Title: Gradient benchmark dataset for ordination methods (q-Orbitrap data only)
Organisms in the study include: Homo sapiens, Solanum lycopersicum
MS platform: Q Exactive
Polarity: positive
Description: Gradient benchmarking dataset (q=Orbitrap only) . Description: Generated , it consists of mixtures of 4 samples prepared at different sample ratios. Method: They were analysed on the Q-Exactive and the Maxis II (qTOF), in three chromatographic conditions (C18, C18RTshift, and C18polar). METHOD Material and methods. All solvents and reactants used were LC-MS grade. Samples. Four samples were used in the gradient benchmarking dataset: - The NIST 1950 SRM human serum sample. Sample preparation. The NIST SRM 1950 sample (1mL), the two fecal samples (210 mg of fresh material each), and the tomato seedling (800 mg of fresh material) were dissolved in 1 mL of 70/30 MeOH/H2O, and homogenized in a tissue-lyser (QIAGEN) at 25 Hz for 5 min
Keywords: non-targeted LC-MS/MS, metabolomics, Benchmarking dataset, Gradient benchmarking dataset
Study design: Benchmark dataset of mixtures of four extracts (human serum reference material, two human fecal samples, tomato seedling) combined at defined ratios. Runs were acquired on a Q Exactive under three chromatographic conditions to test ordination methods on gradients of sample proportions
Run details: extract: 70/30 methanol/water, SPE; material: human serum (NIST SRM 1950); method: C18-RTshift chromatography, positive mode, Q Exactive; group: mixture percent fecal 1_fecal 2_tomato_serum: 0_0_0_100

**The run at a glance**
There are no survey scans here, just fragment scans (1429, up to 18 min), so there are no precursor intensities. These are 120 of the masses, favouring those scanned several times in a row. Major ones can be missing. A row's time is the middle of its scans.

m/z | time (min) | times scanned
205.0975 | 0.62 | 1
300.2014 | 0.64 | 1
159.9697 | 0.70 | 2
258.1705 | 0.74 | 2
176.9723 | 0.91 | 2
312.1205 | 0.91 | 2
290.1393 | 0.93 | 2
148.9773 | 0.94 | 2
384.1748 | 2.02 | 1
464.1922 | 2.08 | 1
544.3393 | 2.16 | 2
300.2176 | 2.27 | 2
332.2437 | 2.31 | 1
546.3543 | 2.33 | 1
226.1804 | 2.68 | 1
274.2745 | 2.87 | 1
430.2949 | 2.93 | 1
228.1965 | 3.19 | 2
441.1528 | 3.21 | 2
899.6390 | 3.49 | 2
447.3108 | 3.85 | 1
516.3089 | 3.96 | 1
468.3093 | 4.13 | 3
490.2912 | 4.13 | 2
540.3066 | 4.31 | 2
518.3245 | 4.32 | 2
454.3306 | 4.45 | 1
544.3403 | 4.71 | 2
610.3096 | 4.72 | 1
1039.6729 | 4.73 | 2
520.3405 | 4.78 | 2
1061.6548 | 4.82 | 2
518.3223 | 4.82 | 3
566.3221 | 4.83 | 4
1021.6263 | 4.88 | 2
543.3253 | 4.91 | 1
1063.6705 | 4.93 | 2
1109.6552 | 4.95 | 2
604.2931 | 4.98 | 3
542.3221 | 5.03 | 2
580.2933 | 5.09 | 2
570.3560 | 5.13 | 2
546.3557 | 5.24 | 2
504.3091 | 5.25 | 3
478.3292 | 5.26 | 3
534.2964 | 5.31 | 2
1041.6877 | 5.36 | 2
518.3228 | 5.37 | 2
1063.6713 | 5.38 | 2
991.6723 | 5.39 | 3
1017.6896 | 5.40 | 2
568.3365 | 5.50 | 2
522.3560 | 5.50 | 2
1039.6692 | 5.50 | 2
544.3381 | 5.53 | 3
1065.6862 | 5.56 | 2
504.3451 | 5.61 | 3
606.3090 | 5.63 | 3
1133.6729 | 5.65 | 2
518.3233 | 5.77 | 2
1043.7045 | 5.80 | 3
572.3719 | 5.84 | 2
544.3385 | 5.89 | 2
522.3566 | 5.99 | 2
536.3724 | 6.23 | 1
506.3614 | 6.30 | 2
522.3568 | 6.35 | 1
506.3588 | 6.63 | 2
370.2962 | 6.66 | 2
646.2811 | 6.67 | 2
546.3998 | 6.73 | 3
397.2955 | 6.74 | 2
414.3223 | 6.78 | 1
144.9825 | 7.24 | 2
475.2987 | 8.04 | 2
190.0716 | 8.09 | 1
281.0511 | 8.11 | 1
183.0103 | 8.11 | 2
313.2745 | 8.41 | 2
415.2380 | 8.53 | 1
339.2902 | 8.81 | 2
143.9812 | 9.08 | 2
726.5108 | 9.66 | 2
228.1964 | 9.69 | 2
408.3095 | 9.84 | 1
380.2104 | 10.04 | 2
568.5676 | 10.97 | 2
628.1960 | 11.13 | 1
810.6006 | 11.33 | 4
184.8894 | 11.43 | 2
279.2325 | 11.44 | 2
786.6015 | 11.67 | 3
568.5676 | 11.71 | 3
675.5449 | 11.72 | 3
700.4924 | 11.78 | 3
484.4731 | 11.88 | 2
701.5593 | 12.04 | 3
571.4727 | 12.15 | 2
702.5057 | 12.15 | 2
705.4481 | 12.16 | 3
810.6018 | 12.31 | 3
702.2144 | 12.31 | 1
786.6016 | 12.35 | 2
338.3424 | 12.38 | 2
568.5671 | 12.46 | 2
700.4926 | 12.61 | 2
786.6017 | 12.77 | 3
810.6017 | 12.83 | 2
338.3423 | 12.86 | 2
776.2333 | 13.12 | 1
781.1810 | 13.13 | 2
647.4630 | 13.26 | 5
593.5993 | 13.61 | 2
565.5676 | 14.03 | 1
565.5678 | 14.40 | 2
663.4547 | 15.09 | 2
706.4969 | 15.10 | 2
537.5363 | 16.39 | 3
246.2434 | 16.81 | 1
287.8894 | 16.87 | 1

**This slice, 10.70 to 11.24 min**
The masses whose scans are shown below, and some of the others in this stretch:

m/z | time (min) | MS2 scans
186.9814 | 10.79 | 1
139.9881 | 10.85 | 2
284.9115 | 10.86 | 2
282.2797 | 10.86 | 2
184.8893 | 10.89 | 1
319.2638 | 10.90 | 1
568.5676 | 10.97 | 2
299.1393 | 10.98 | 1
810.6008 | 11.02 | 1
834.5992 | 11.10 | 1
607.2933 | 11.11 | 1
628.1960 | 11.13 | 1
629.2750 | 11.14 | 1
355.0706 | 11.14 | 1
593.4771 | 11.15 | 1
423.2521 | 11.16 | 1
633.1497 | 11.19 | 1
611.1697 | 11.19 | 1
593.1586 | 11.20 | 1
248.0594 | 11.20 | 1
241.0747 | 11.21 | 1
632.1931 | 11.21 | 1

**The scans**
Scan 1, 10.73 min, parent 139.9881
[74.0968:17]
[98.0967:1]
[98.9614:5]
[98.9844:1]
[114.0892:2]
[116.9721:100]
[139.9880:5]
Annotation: Likely inorganic or metal-containing ion. This scan alone may not settle the call.

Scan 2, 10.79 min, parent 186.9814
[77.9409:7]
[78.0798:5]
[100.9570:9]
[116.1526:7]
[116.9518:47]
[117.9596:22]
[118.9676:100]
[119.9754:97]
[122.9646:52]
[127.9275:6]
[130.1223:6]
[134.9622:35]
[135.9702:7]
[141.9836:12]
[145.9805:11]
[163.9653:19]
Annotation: Likely inorganic or metal-containing ion.

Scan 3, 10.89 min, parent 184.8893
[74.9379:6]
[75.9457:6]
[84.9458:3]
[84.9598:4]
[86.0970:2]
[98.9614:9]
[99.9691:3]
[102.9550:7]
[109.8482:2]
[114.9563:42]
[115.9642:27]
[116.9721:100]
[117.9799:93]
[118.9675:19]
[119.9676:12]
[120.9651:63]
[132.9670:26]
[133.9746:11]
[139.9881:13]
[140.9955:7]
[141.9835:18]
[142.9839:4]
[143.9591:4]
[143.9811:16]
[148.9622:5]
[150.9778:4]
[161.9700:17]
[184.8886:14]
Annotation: Likely inorganic or metal-containing ion.

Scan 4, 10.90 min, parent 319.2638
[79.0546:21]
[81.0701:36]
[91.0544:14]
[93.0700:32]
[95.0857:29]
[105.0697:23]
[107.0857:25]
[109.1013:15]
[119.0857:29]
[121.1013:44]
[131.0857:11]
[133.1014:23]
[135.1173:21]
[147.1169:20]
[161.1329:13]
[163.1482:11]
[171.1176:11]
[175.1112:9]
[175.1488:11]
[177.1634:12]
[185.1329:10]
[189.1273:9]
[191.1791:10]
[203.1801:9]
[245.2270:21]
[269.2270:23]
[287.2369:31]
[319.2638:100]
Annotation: A weak lead: FA 20:3;O methyl ester, C21H36O3, [M+H-H2O]+.
Fragment ions: 79.0546 C6H7+; 81.0701 C6H9+; 91.0544 C7H7+; 93.0700 C7H9+; 95.0857 C7H11+; 105.0697 C8H9+; 107.0857 C8H11+; 109.1013 C8H13+; 119.0857 C9H11+; 121.1013 C9H13+; 131.0857 C10H11+; 133.1014 C10H13+; 135.1173 C10H15+; 147.1169 C11H15+; 161.1329 C12H17+; 163.1482 C12H19+; 171.1176 C13H15+; 175.1112 C12H15O+; 175.1488 C13H19+; 177.1634 C13H21+; 189.1273 C13H17O+; 191.1791 C14H23+; 203.1801 C15H23+; 245.2270 C18H29+ (loss of C3H6O2); 269.2270 C20H29+; 287.2369 C20H31O+ (loss of CH4O); 319.2638 C21H35O2+ (precursor)

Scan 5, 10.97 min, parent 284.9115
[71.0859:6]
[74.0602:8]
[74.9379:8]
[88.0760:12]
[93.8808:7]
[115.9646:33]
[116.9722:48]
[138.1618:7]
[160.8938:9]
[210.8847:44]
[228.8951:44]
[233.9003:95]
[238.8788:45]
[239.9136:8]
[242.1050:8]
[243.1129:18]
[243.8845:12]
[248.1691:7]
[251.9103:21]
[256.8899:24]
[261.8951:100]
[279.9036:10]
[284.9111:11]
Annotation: Likely inorganic or metal-containing ion.

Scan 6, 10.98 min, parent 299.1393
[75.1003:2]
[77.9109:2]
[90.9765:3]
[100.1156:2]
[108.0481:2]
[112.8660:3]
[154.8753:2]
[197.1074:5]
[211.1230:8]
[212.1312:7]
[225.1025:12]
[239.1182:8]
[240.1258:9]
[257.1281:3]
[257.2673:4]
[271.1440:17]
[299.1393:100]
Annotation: Likely formula C17H18N2O3 ([M+H]+, ion C17H19N2O3+).
Fragment ions: 197.1074 C13H13N2+; 211.1230 C14H15N2+ (loss of C3H4O3); 212.1312 C14H16N2+•; 225.1025 C14H13N2O+ (loss of C3H6O2); 239.1182 C15H15N2O+ (loss of C2H4O2); 240.1258 C15H16N2O+•; 257.1281 C15H17N2O2+ (loss of C2H2O); 271.1440 C16H19N2O2+ (loss of CO); 299.1393 C17H19N2O3+ (precursor)

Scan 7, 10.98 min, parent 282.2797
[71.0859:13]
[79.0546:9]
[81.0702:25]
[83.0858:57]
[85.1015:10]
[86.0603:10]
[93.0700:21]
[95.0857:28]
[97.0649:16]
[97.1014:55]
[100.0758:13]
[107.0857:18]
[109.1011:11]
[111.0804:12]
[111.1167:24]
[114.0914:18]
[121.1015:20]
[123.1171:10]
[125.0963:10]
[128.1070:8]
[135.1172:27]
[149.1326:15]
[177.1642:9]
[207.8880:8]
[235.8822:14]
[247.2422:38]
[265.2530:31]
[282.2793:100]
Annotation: A weak lead: FA 18:1 amide, C18H35NO, [M+H]+.
Fragment ions: 71.0859 C5H11+; 79.0546 C6H7+; 81.0702 C6H9+; 83.0858 C6H11+; 85.1015 C6H13+; 86.0603 C4H8NO+; 93.0700 C7H9+; 95.0857 C7H11+; 97.0649 C6H9O+; 97.1014 C7H13+; 100.0758 C5H10NO+; 107.0857 C8H11+; 109.1011 C8H13+; 111.0804 C7H11O+; 111.1167 C8H15+; 114.0914 C6H12NO+; 121.1015 C9H13+; 123.1171 C9H15+; 125.0963 C8H13O+; 128.1070 C7H14NO+; 135.1172 C10H15+; 149.1326 C11H17+; 247.2422 C18H31+ (loss of H2O + NH3); 265.2530 C18H33O+ (loss of NH3); 282.2793 C18H36NO+ (precursor)

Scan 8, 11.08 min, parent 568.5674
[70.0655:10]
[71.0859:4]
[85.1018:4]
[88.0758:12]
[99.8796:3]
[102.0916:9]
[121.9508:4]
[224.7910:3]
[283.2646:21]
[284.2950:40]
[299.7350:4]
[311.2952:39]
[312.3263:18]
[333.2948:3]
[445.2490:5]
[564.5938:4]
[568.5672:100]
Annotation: Ion formula C36H74NO3+; adduct and structure open. Class: Fatty Acyls.
Fragment ions: 71.0859 C5H11+; 85.1018 C6H13+; 283.2646 C18H35O2+; 284.2950 C18H38NO+; 311.2952 C20H39O2+; 312.3263 C20H42NO+; 568.5672 C36H74NO3+ (precursor)

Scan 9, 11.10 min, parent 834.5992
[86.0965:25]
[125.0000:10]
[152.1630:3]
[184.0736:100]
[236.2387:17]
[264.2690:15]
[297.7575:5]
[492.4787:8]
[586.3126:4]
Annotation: Level 3: PC 40:6 | C48H84NO8P | [M+H]+. Sum composition; the individual chains are not resolved.
Fragment ions: 86.0965 C5H12N+; 125.0000 C2H6O4P+; 184.0736 C5H15NO4P+; 264.2690 C18H34N+; 492.4787 C32H62NO2+

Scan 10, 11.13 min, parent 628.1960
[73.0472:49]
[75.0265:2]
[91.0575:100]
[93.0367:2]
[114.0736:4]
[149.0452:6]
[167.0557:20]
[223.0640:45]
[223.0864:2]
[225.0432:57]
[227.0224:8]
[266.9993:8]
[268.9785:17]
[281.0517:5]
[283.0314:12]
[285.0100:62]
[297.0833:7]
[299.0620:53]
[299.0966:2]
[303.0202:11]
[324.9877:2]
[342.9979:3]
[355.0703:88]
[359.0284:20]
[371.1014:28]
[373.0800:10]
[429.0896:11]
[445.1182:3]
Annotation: Likely siloxane background ion.

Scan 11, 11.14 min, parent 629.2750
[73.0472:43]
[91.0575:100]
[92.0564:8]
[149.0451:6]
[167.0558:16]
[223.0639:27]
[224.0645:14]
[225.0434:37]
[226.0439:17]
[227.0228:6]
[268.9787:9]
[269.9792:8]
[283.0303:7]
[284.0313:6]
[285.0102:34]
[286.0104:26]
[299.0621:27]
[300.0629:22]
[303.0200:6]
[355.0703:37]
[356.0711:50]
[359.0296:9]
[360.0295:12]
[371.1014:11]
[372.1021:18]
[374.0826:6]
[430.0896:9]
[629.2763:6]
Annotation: Likely siloxane background ion.

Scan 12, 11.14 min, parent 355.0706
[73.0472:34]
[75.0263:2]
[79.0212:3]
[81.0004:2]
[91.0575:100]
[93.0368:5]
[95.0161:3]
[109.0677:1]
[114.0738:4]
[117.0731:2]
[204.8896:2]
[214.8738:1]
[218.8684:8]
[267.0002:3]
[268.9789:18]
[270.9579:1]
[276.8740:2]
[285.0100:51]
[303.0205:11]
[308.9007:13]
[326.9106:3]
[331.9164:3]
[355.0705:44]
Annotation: Likely siloxane background ion.

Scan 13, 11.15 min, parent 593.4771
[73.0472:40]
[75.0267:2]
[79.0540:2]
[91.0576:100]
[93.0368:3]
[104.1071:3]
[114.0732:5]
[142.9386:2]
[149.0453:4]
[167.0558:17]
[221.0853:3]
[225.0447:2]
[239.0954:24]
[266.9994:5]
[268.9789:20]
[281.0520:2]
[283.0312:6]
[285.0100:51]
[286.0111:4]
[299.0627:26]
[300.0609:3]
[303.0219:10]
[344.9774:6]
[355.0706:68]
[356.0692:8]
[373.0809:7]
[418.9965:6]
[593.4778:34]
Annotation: Likely siloxane background ion.

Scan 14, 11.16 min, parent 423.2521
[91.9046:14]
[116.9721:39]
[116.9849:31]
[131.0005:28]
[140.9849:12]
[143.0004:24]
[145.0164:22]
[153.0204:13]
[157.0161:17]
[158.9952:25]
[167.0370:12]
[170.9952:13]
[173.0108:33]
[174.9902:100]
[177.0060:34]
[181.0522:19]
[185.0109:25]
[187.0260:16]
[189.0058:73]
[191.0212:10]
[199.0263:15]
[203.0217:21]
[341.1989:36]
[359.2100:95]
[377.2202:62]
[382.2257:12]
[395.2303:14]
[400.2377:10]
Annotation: Tentative composition C25H36NaO4+. Another ion of the same compound would help confirm this. Some main peaks are unassigned, so the spectrum may be mixed.

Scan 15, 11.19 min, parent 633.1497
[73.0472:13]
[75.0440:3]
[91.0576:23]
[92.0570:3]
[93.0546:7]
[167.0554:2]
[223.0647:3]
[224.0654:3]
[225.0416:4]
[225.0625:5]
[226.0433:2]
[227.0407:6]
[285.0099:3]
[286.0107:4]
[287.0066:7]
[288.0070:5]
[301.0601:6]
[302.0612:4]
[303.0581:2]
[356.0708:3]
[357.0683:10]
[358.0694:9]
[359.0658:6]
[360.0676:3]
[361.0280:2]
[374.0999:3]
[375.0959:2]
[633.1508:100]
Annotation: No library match. No formula scored well. By mass alone: 93.0546 C3H9O3+, 75.0440 C3H7O2+.

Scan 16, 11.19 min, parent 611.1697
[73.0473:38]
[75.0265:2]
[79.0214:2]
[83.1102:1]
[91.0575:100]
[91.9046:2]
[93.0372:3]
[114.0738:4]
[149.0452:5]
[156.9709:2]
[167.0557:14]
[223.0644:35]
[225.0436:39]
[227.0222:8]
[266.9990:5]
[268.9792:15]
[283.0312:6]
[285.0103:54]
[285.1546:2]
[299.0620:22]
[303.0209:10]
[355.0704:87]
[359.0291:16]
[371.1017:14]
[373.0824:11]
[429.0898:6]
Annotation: Likely siloxane background ion.

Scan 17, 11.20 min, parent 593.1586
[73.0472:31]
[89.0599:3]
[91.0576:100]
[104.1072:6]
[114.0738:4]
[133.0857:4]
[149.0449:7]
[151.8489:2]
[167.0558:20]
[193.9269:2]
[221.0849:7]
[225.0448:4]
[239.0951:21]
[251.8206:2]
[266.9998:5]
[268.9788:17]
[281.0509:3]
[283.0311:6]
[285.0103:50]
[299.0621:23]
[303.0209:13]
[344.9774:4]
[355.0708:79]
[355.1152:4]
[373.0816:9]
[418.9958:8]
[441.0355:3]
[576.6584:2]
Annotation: Likely siloxane background ion.

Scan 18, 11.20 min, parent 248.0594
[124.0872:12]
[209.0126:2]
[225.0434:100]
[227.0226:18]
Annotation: Likely siloxane background ion.

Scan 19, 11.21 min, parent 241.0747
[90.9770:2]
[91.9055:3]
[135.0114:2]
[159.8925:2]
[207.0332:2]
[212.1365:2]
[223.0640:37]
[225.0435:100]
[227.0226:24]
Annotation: Likely siloxane background ion.

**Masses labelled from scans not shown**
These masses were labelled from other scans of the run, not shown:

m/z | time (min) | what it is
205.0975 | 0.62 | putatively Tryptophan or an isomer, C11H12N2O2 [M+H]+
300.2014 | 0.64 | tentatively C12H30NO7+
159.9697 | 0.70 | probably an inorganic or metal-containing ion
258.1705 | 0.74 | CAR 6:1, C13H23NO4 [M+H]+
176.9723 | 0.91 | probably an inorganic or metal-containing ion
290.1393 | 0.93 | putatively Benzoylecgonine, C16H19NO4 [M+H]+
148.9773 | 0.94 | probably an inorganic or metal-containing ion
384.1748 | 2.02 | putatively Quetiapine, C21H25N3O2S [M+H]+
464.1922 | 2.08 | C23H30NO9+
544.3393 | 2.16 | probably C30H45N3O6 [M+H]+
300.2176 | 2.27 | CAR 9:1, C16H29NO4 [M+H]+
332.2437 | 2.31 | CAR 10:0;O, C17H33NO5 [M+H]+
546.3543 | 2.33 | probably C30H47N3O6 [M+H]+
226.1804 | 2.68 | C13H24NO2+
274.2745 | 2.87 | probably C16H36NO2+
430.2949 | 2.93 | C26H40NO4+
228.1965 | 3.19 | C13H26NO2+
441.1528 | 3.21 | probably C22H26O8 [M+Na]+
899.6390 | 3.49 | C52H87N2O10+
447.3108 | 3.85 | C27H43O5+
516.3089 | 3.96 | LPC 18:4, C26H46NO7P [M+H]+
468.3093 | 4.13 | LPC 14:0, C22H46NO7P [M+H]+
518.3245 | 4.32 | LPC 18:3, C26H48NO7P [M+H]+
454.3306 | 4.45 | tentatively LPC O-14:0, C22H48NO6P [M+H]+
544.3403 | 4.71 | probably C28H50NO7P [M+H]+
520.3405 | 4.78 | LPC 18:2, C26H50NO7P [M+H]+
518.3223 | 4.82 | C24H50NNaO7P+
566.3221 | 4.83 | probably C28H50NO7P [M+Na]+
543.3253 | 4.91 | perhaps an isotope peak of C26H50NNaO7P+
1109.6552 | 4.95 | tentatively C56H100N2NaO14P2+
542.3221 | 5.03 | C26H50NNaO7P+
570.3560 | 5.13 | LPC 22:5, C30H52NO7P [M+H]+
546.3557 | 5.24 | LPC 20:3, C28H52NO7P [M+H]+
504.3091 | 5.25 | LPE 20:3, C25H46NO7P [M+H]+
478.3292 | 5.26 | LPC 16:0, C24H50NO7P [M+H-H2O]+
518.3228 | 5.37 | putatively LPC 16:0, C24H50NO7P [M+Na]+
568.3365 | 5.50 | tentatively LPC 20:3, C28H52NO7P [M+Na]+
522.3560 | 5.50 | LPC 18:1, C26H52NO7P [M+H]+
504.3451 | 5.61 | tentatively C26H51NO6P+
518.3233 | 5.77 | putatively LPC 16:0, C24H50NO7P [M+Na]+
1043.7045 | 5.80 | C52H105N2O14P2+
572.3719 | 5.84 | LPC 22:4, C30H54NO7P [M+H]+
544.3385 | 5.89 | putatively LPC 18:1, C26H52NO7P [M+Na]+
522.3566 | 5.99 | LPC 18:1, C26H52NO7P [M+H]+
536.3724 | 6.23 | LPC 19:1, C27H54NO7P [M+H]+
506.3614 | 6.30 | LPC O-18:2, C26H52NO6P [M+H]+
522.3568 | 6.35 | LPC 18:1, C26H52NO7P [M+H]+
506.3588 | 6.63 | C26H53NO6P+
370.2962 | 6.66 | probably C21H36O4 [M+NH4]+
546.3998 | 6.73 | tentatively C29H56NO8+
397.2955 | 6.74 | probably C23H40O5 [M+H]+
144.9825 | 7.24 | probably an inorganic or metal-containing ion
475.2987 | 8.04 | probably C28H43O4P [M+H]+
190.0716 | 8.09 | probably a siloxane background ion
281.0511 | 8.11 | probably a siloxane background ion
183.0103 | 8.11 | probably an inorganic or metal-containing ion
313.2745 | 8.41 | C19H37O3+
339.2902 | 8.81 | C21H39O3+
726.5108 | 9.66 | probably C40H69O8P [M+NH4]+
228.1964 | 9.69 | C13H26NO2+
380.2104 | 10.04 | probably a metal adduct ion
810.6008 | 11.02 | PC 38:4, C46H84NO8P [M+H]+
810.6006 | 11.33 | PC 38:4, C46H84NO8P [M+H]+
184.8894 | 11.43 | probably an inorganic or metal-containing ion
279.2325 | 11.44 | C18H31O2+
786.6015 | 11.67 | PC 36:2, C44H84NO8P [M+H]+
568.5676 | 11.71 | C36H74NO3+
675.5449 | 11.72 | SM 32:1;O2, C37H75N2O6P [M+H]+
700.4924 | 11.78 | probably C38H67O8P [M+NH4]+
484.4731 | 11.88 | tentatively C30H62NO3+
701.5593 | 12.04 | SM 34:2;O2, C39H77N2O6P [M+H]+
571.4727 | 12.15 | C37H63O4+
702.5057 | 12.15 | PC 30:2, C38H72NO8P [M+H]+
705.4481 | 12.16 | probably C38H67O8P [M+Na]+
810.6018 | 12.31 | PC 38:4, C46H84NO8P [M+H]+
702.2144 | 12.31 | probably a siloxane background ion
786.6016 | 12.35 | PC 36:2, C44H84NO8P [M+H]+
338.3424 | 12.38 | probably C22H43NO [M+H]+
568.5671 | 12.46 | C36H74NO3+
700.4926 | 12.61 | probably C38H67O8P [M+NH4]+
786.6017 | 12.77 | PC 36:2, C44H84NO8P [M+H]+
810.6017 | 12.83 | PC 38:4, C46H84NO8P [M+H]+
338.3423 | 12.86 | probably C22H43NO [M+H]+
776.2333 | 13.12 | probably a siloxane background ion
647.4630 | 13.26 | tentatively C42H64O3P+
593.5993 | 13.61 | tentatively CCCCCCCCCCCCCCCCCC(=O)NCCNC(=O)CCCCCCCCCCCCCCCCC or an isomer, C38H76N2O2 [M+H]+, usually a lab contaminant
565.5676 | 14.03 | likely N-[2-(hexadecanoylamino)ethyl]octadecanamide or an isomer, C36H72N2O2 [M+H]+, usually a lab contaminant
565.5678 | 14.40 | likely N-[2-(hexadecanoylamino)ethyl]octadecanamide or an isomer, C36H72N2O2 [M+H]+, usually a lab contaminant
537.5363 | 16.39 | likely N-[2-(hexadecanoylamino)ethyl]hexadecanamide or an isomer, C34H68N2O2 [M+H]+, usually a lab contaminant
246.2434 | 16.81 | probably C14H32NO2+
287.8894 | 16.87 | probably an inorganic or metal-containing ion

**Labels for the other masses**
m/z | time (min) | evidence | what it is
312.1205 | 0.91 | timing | probably [M+Na]+ of the molecule that gives 290.1393 (putatively Benzoylecgonine)
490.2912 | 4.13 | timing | probably [M+Na]+ of the molecule that gives 468.3093 (LPC 14:0)
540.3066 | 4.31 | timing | probably [M+Na]+ of the molecule that gives 518.3245 (LPC 18:3)
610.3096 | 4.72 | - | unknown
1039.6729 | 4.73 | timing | probably [2M+H]+ of the molecule that gives 520.3405 (LPC 18:2)
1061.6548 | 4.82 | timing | probably [2M+Na]+ of the molecule that gives 520.3405 (LPC 18:2)
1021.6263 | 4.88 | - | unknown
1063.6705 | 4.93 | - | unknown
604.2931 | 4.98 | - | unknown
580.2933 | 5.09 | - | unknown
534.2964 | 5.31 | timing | probably [M+K]+ of the molecule that gives 518.3228 (putatively LPC 16:0)
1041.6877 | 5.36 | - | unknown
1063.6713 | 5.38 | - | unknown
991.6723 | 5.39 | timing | probably [2M+H]+ of the molecule that gives 518.3228 (putatively LPC 16:0)
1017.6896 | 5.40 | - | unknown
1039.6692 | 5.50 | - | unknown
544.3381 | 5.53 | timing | probably [M+Na]+ of the molecule that gives 522.3560 (LPC 18:1)
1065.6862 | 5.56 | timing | probably [2M+Na]+ of the molecule that gives 522.3560 (LPC 18:1)
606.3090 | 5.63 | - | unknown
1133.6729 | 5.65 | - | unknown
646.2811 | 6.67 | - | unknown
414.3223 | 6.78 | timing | probably [M+NH4]+ of the molecule that gives 397.2955 (C23H40O5)
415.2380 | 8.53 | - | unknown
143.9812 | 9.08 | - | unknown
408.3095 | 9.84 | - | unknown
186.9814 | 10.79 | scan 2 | probably an inorganic or metal-containing ion
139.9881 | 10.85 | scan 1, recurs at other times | probably an inorganic or metal-containing ion (perhaps background, or a peak's tail)
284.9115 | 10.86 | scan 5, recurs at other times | probably an inorganic or metal-containing ion (perhaps background, or a peak's tail)
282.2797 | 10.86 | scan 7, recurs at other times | tentatively FA 18:1 amide, C18H35NO [M+H]+, usually a lab contaminant (perhaps background, or a peak's tail)
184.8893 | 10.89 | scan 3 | probably an inorganic or metal-containing ion
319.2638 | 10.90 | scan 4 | tentatively FA 20:3;O methyl ester, C21H36O3 [M+H-H2O]+
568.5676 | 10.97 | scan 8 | C36H74NO3+
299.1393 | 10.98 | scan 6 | probably C17H18N2O3 [M+H]+
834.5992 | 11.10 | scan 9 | PC 40:6, C48H84NO8P [M+H]+
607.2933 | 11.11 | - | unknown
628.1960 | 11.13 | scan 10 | probably a siloxane background ion
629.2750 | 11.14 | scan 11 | probably a siloxane background ion
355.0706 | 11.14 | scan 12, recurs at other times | probably a siloxane background ion (perhaps background, or a peak's tail)
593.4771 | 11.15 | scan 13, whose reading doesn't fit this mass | unknown
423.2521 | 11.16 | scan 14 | tentatively C25H36NaO4+ (the spectrum may be mixed)
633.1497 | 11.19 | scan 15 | unknown
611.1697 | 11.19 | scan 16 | probably a siloxane background ion
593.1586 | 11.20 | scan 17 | probably a siloxane background ion
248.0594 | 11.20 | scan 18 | probably a siloxane background ion
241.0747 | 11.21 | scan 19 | probably a siloxane background ion
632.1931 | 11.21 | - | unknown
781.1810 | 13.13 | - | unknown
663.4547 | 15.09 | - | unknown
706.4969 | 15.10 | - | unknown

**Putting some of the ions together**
- At 0.93 min, 2 masses probably come from one molecule, putatively Benzoylecgonine (C16H19NO4): 290.1393 [M+H]+ and 312.1205 [M+Na]+.
- At 4.13 min, 2 masses probably come from one molecule, LPC 14:0 (C22H46NO7P): 468.3093 [M+H]+ and 490.2912 [M+Na]+.
- At 4.32 min, 2 masses probably come from one molecule, LPC 18:3 (C26H48NO7P): 518.3245 [M+H]+ and 540.3066 [M+Na]+.
- At 4.78 min, 3 masses probably come from one molecule, LPC 18:2 (C26H50NO7P): 520.3405 [M+H]+, 1039.6729 [2M+H]+ and 1061.6548 [2M+Na]+.
- At 5.37 min, 3 masses probably come from one molecule, putatively LPC 16:0 (C24H50NO7P): 518.3228 [M+Na]+, 534.2964 [M+K]+ and 991.6723 [2M+H]+.
- At 5.50 min, 3 masses probably come from one molecule, LPC 18:1 (C26H52NO7P): 522.3560 [M+H]+, 544.3381 [M+Na]+ and 1065.6862 [2M+Na]+.
- At 6.74 min, 2 masses probably come from one molecule, C23H40O5: 397.2955 [M+H]+ and 414.3223 [M+NH4]+.